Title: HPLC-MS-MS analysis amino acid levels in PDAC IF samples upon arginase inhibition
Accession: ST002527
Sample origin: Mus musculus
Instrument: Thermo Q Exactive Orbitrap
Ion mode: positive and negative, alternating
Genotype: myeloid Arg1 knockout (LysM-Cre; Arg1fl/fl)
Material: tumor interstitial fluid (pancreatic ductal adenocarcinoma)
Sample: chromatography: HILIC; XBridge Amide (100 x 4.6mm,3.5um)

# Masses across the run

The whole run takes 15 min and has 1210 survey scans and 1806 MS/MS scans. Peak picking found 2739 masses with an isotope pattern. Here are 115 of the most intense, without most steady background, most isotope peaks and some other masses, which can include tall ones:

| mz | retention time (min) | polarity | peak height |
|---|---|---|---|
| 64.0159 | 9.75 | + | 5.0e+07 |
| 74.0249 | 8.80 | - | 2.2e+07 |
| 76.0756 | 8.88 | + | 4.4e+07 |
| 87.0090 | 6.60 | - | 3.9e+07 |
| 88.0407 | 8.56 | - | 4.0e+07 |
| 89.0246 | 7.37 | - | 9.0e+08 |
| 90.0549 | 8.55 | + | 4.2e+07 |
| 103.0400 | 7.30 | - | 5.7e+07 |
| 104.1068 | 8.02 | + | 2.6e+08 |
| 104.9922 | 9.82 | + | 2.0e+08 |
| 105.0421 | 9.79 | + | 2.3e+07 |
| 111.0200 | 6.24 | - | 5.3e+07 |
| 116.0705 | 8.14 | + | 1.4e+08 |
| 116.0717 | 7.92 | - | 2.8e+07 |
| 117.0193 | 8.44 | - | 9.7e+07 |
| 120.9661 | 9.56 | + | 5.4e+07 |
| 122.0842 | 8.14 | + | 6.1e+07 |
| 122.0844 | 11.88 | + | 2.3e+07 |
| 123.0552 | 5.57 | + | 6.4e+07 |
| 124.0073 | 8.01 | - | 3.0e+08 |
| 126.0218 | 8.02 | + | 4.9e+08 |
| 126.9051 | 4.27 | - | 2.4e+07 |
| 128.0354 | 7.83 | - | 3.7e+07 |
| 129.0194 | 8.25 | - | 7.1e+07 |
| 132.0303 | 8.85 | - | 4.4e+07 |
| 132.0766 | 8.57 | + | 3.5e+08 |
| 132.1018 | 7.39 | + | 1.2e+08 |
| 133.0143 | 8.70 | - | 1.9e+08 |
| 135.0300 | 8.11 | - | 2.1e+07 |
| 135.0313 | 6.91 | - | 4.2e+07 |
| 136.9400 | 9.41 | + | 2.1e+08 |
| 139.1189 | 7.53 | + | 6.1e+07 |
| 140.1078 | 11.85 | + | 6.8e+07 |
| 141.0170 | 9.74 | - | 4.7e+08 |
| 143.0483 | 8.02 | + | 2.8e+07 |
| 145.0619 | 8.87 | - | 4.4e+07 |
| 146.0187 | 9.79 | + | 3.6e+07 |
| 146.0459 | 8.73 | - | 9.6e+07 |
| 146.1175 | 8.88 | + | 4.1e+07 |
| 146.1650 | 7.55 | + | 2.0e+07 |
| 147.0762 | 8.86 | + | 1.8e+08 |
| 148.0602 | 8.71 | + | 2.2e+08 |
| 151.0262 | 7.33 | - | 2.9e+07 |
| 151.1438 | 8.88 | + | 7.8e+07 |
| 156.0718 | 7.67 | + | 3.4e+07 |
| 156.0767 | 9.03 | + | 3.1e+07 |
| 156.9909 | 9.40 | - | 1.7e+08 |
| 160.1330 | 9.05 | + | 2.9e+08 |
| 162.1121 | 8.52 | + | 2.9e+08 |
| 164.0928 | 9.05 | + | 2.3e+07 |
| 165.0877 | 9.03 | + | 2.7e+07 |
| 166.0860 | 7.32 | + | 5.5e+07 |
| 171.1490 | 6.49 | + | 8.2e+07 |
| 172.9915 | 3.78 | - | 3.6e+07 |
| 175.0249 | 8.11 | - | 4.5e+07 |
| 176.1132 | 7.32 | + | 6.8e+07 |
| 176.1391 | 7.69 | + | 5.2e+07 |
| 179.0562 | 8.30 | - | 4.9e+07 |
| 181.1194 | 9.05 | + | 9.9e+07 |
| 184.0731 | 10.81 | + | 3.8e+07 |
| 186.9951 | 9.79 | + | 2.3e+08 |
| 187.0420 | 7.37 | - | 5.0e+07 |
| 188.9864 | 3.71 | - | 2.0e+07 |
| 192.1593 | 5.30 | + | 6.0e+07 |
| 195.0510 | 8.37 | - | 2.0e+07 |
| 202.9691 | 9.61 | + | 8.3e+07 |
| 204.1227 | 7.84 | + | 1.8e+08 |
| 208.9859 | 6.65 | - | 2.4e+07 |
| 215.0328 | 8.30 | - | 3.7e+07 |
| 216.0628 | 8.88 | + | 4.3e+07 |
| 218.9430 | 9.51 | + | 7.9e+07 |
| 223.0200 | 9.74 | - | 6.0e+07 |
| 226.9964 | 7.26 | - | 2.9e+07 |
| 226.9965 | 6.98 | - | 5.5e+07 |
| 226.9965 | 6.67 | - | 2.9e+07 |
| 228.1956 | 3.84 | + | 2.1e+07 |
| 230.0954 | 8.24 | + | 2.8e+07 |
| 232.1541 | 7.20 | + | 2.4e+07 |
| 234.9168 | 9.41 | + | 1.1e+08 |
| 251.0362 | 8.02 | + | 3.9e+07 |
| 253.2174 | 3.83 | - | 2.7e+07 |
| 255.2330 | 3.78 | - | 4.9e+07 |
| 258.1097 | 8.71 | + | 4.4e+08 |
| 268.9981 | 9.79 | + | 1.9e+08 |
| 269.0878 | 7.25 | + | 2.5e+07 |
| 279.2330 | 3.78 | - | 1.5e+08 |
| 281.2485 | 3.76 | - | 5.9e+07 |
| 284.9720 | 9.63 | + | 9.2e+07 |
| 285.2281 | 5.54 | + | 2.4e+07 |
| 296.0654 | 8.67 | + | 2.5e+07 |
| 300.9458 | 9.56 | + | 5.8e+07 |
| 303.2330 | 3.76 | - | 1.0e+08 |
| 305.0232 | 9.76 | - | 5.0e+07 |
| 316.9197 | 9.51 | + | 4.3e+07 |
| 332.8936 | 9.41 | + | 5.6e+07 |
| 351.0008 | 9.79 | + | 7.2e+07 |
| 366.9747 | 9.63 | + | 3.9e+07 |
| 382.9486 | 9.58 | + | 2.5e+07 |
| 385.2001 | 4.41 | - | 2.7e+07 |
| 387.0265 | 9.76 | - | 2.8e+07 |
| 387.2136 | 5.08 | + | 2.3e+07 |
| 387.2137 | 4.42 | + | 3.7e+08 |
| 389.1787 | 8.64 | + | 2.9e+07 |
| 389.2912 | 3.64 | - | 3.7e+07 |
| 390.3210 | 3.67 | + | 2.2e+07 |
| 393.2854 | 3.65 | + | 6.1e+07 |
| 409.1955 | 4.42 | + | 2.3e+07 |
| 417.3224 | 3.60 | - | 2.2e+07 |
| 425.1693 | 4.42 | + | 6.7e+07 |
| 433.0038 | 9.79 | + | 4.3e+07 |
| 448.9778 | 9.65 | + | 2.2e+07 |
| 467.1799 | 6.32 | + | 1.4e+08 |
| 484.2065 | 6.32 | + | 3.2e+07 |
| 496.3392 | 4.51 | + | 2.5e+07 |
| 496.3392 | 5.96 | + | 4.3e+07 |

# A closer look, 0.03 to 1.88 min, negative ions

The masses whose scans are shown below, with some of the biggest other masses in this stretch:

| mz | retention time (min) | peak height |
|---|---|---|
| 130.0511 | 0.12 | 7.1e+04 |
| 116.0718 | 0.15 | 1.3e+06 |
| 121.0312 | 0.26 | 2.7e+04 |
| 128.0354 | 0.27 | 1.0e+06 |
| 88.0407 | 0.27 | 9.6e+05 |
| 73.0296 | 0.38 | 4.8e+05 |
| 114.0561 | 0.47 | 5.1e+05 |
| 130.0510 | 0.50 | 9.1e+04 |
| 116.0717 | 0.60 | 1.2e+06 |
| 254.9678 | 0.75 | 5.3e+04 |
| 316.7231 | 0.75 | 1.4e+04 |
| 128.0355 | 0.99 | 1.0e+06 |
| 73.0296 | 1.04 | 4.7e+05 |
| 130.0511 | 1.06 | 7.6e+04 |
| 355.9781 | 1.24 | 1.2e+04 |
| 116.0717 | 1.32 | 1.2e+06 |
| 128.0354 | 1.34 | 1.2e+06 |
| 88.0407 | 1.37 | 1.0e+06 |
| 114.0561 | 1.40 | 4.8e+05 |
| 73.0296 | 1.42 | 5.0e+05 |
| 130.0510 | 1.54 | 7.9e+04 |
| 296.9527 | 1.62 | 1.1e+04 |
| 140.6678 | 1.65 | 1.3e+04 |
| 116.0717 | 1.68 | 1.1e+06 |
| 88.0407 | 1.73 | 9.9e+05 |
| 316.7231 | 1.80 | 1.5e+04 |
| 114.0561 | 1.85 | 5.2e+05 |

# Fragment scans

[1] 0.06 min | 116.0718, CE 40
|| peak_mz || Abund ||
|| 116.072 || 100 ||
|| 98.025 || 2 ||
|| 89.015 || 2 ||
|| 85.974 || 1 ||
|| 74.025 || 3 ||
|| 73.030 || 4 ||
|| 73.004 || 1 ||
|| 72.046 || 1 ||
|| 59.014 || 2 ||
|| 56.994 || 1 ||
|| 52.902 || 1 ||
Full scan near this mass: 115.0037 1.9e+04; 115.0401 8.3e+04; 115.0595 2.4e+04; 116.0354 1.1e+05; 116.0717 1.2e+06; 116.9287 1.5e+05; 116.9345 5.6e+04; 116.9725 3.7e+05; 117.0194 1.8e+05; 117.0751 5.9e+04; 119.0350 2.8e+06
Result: The ion is C5H10NO2-. Class: Carboxylic acids and derivatives.
Assigned peaks:
- 59.014 C2H3O2- loss of C3H7N
- 72.046 C3H6NO- loss of C2H4O
- 73.030 C3H5O2- loss of C2H5N
- 74.025 C2H4NO2- loss of C3H6
- 116.072 C5H10NO2- precursor

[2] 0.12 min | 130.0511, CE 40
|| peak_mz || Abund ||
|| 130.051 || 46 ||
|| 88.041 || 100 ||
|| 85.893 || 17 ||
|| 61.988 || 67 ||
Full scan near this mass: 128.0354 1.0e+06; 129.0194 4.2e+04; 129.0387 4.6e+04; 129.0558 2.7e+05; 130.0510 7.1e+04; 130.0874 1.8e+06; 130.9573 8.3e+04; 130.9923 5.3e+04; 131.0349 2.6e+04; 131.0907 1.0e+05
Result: The ion is C5H8NO3-.
Assigned peaks:
- 88.041 C3H6NO2- loss of C2H2O
- 130.051 C5H8NO3- precursor

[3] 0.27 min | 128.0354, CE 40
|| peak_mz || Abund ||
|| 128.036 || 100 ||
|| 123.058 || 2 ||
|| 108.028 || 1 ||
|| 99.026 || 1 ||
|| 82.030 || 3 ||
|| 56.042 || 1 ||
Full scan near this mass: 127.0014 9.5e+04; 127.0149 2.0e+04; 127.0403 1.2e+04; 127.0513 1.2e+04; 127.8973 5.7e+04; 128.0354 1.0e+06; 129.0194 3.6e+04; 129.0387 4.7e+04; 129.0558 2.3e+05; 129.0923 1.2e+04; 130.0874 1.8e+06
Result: Ion formula probably C5H6NO3-.

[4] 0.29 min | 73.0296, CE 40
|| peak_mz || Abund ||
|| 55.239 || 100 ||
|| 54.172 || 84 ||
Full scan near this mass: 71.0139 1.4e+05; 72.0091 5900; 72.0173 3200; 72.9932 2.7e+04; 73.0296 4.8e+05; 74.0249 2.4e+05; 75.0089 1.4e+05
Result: The ion is C3H5O2-. Possibly formed in the source. Some main peaks are unassigned, so the spectrum may be mixed.

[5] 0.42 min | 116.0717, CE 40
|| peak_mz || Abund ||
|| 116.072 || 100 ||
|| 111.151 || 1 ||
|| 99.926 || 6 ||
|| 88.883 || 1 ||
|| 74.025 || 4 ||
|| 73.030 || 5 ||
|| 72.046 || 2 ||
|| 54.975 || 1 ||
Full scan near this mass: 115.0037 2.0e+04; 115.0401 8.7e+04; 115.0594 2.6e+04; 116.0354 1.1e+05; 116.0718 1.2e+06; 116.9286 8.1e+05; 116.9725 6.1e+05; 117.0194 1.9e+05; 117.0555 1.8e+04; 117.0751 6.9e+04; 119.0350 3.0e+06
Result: The ion is C5H10NO2-.
Assigned peaks:
- 72.046 C3H6NO- loss of C2H4O
- 73.030 C3H5O2- loss of C2H5N
- 74.025 C2H4NO2- loss of C3H6
- 116.072 C5H10NO2- precursor

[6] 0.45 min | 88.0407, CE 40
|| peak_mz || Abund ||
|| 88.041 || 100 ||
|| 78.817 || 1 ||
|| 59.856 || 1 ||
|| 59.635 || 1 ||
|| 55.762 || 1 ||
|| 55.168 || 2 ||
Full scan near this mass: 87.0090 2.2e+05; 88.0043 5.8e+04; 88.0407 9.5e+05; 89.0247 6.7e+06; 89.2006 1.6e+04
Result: Ion formula probably C3H6NO2-. Possibly formed in the source.

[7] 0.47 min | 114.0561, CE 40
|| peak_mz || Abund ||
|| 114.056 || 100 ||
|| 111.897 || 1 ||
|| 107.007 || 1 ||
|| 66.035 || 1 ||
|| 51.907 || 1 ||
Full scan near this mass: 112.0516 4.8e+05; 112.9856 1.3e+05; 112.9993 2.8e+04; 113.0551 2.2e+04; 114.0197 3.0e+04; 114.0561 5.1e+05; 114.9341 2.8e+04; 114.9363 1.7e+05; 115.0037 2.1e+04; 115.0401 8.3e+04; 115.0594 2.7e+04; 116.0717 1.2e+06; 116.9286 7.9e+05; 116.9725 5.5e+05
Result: Ion formula probably C5H8NO2-.

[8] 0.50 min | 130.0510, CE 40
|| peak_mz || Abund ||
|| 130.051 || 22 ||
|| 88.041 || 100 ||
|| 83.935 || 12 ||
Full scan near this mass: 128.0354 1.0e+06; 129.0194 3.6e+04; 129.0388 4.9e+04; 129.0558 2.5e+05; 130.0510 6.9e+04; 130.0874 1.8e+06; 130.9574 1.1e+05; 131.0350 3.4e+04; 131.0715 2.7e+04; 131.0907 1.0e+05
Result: The ion is C5H8NO3-. This scan alone may not settle the call. The spectrum may be mixed.
Assigned peaks:
- 88.041 C3H6NO2- loss of C2H2O
- 130.051 C5H8NO3- precursor

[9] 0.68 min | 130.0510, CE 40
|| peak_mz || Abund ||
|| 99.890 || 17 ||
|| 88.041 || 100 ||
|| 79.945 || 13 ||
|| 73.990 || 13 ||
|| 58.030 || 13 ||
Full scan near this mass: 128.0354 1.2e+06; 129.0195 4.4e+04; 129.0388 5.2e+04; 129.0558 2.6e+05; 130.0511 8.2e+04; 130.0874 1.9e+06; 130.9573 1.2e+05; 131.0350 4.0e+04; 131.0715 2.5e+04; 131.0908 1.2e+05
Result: The ion is C5H8NO3-.
Assigned peaks:
- 58.030 C2H4NO- loss of C3H4O2
- 88.041 C3H6NO2- loss of C2H2O

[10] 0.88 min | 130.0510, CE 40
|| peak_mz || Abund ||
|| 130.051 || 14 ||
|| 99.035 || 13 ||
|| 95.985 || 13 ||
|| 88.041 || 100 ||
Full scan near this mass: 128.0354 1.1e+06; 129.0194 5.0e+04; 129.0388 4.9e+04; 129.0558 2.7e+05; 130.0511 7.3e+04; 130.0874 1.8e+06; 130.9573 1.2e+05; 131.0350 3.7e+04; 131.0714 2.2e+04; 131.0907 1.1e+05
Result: The ion is C5H8NO3-.
Assigned peaks:
- 88.041 C3H6NO2- loss of C2H2O
- 130.051 C5H8NO3- precursor

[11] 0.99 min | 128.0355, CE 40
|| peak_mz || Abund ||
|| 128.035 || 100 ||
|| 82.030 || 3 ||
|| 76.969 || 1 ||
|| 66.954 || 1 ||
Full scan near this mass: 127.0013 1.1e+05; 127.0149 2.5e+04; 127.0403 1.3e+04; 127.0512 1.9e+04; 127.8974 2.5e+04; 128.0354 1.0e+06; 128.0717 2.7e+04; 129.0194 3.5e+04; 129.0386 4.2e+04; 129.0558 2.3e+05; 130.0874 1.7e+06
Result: The ion is C5H6NO3-.
Assigned peaks:
- 82.030 C4H4NO- loss of CH2O2
- 128.035 C5H6NO3- precursor

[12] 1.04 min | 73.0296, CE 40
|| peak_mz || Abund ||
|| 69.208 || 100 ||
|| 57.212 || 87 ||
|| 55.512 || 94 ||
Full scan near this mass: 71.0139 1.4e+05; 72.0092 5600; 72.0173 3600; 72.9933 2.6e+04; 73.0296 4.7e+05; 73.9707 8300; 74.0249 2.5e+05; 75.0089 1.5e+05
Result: Ion formula probably C3H5O2-. Possibly formed in the source. Some main peaks are unassigned, so the spectrum may be mixed.

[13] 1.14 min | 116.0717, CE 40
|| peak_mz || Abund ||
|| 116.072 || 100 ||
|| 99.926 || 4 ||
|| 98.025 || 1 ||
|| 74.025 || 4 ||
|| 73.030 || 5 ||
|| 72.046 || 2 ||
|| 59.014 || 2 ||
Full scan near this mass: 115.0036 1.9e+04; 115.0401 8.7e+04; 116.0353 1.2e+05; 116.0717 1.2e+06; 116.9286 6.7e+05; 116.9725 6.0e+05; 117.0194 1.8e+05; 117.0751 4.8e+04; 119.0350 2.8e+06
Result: The ion is C5H10NO2-.
Assigned peaks:
- 59.014 C2H3O2- loss of C3H7N
- 72.046 C3H6NO- loss of C2H4O
- 73.030 C3H5O2- loss of C2H5N
- 74.025 C2H4NO2- loss of C3H6
- 116.072 C5H10NO2- precursor

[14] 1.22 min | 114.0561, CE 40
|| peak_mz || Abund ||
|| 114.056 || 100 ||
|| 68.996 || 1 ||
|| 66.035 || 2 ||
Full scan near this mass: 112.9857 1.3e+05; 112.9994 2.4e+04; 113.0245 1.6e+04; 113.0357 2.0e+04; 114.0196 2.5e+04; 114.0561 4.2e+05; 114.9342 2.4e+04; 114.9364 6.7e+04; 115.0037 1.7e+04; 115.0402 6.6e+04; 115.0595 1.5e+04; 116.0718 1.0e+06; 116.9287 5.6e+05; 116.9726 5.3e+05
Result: Ion C5H8NO2-, likely [M-H]- of C5H9NO2; structure open. This scan alone may not settle the call.
Assigned peaks:
- 66.035 C4H4N- loss of CH4O2
- 114.056 C5H8NO2- precursor
Structure candidates for C5H9NO2 [M-H]-, most likely first:
- Proline, O=C(O)C1CCCN1 (25%)
- 4-methylazetidine-2-carboxylic acid, CC1CC(C(=O)O)N1 (10%)
- 3-aminocyclobutane-1-carboxylic acid, NC1CC(C(=O)O)C1 (7%)
- 1-methylazetidine-2-carboxylic acid, CN1CCC1C(=O)O (4%)
- 2-(ethenylamino)propanoic acid, C=CNC(C)C(=O)O (4%)
- none of these (50%)

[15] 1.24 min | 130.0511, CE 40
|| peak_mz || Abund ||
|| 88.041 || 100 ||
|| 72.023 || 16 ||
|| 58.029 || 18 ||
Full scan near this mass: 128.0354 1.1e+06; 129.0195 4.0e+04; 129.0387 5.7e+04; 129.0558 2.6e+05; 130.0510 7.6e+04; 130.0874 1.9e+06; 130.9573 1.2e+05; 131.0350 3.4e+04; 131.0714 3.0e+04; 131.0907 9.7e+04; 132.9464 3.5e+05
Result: The ion is C5H8NO3-.
Assigned peaks:
- 58.029 C2H4NO- loss of C3H4O2
- 88.041 C3H6NO2- loss of C2H2O

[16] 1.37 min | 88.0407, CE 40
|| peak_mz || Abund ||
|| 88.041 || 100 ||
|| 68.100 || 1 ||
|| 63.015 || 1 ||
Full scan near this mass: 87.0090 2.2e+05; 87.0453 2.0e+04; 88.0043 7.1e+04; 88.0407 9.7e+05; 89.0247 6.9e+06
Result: Ion formula probably C3H6NO2-. Possibly formed in the source.

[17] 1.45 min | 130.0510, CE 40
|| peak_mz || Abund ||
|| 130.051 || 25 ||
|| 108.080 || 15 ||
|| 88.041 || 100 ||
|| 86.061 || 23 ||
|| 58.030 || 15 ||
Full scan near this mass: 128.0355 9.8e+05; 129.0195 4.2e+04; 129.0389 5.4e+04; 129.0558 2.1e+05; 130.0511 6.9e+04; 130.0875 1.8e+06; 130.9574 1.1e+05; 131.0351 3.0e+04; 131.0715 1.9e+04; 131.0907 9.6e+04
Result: The ion is C5H8NO3-. Class: Carboxylic acids and derivatives.
Assigned peaks:
- 58.030 C2H4NO- loss of C3H4O2
- 86.061 C4H8NO- loss of CO2
- 88.041 C3H6NO2- loss of C2H2O
- 130.051 C5H8NO3- precursor

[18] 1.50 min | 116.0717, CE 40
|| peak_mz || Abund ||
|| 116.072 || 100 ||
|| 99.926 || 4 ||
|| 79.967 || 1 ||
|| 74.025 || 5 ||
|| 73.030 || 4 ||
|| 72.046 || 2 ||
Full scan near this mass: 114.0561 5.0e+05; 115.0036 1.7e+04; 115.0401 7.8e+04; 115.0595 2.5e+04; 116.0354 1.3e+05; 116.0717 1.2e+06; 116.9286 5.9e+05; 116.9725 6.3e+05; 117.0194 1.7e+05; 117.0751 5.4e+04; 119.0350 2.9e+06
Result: The ion is C5H10NO2-.
Assigned peaks:
- 72.046 C3H6NO- loss of C2H4O
- 73.030 C3H5O2- loss of C2H5N
- 74.025 C2H4NO2- loss of C3H6
- 116.072 C5H10NO2- precursor

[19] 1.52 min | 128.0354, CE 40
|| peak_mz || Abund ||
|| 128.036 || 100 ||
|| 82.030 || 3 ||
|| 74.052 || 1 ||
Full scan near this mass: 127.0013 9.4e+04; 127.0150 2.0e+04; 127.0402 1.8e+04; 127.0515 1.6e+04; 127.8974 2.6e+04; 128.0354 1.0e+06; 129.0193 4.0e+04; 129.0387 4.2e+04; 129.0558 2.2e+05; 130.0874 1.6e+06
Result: The ion is C5H6NO3-.
Assigned peaks:
- 82.030 C4H4NO- loss of CH2O2
- 128.036 C5H6NO3- precursor

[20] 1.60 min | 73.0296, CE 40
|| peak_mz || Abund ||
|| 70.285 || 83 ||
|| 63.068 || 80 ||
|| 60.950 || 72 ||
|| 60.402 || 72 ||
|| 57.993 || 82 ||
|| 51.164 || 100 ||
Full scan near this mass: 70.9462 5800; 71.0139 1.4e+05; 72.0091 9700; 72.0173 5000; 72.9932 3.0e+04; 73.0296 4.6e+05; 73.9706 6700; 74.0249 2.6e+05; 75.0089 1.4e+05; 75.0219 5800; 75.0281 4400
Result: The ion is C3H5O2-. Possibly formed in the source. Some main peaks are unassigned, so the spectrum may be mixed.

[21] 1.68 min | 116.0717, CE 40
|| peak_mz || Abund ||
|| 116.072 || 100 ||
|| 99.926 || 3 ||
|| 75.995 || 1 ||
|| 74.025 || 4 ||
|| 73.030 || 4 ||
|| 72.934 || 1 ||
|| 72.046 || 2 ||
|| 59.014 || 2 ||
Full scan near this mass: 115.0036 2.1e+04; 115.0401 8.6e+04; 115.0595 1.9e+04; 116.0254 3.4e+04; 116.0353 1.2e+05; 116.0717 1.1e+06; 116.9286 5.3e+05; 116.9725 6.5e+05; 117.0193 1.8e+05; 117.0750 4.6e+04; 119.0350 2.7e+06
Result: The ion is C5H10NO2-.
Assigned peaks:
- 59.014 C2H3O2- loss of C3H7N
- 72.046 C3H6NO- loss of C2H4O
- 73.030 C3H5O2- loss of C2H5N
- 74.025 C2H4NO2- loss of C3H6
- 116.072 C5H10NO2- precursor

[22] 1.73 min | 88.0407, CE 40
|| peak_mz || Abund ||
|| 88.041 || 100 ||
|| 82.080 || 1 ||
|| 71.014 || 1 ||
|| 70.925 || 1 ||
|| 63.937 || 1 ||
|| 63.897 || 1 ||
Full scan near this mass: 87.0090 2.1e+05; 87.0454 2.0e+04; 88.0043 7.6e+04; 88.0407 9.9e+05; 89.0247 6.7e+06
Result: Ion formula probably C3H6NO2-.

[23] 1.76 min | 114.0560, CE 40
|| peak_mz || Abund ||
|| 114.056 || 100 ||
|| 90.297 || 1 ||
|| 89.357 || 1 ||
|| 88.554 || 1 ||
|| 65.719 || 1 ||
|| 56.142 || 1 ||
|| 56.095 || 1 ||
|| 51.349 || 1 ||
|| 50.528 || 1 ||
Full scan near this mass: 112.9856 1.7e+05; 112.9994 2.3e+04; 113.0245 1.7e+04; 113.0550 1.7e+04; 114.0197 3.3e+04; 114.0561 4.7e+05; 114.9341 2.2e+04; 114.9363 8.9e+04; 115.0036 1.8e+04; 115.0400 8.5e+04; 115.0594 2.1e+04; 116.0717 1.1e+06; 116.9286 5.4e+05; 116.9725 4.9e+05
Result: Ion formula probably C5H8NO2-. This scan alone may not settle the call.

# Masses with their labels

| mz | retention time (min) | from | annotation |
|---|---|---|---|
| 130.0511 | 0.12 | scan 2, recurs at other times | C5H8NO3- (perhaps background, or a peak's tail) |
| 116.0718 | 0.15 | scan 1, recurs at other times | C5H10NO2- (perhaps background, or a peak's tail) |
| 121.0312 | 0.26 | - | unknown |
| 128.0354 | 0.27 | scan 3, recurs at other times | tentatively C5H6NO3- (perhaps background, or a peak's tail) |
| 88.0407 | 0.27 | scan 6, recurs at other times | tentatively C3H6NO2- (perhaps background, or a peak's tail) |
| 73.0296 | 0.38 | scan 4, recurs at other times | probably C3H5O2- (the spectrum may be mixed) (perhaps background, or a peak's tail) |
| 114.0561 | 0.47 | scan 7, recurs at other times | tentatively C5H8NO2- (perhaps background, or a peak's tail) |
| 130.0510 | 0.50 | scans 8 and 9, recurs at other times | probably C5H8NO3- (the spectrum may be mixed) (perhaps background, or a peak's tail) |
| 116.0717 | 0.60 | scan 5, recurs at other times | C5H10NO2- (perhaps background, or a peak's tail) |
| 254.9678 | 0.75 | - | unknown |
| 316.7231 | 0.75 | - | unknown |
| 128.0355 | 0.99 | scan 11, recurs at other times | C5H6NO3- (perhaps background, or a peak's tail) |
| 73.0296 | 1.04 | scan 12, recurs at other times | tentatively C3H5O2- (the spectrum may be mixed) (perhaps background, or a peak's tail) |
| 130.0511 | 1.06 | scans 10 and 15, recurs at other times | C5H8NO3- (perhaps background, or a peak's tail) |
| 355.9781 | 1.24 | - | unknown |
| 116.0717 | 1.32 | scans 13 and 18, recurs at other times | C5H10NO2- (perhaps background, or a peak's tail) |
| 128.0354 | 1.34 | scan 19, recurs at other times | C5H6NO3- (perhaps background, or a peak's tail) |
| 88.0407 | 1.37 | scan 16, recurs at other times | tentatively C3H6NO2- (perhaps background, or a peak's tail) |
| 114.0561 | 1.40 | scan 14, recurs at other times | probably C5H9NO2 [M-H]- (perhaps background, or a peak's tail) |
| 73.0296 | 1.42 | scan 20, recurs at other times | probably C3H5O2- (the spectrum may be mixed) (perhaps background, or a peak's tail) |
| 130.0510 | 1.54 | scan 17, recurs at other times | C5H8NO3- (perhaps background, or a peak's tail) |
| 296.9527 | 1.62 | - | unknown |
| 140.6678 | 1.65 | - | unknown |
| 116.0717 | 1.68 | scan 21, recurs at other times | C5H10NO2- (perhaps background, or a peak's tail) |
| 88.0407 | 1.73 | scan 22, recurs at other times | tentatively C3H6NO2- (perhaps background, or a peak's tail) |
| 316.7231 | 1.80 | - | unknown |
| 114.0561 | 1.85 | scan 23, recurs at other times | tentatively C5H8NO2- (perhaps background, or a peak's tail) |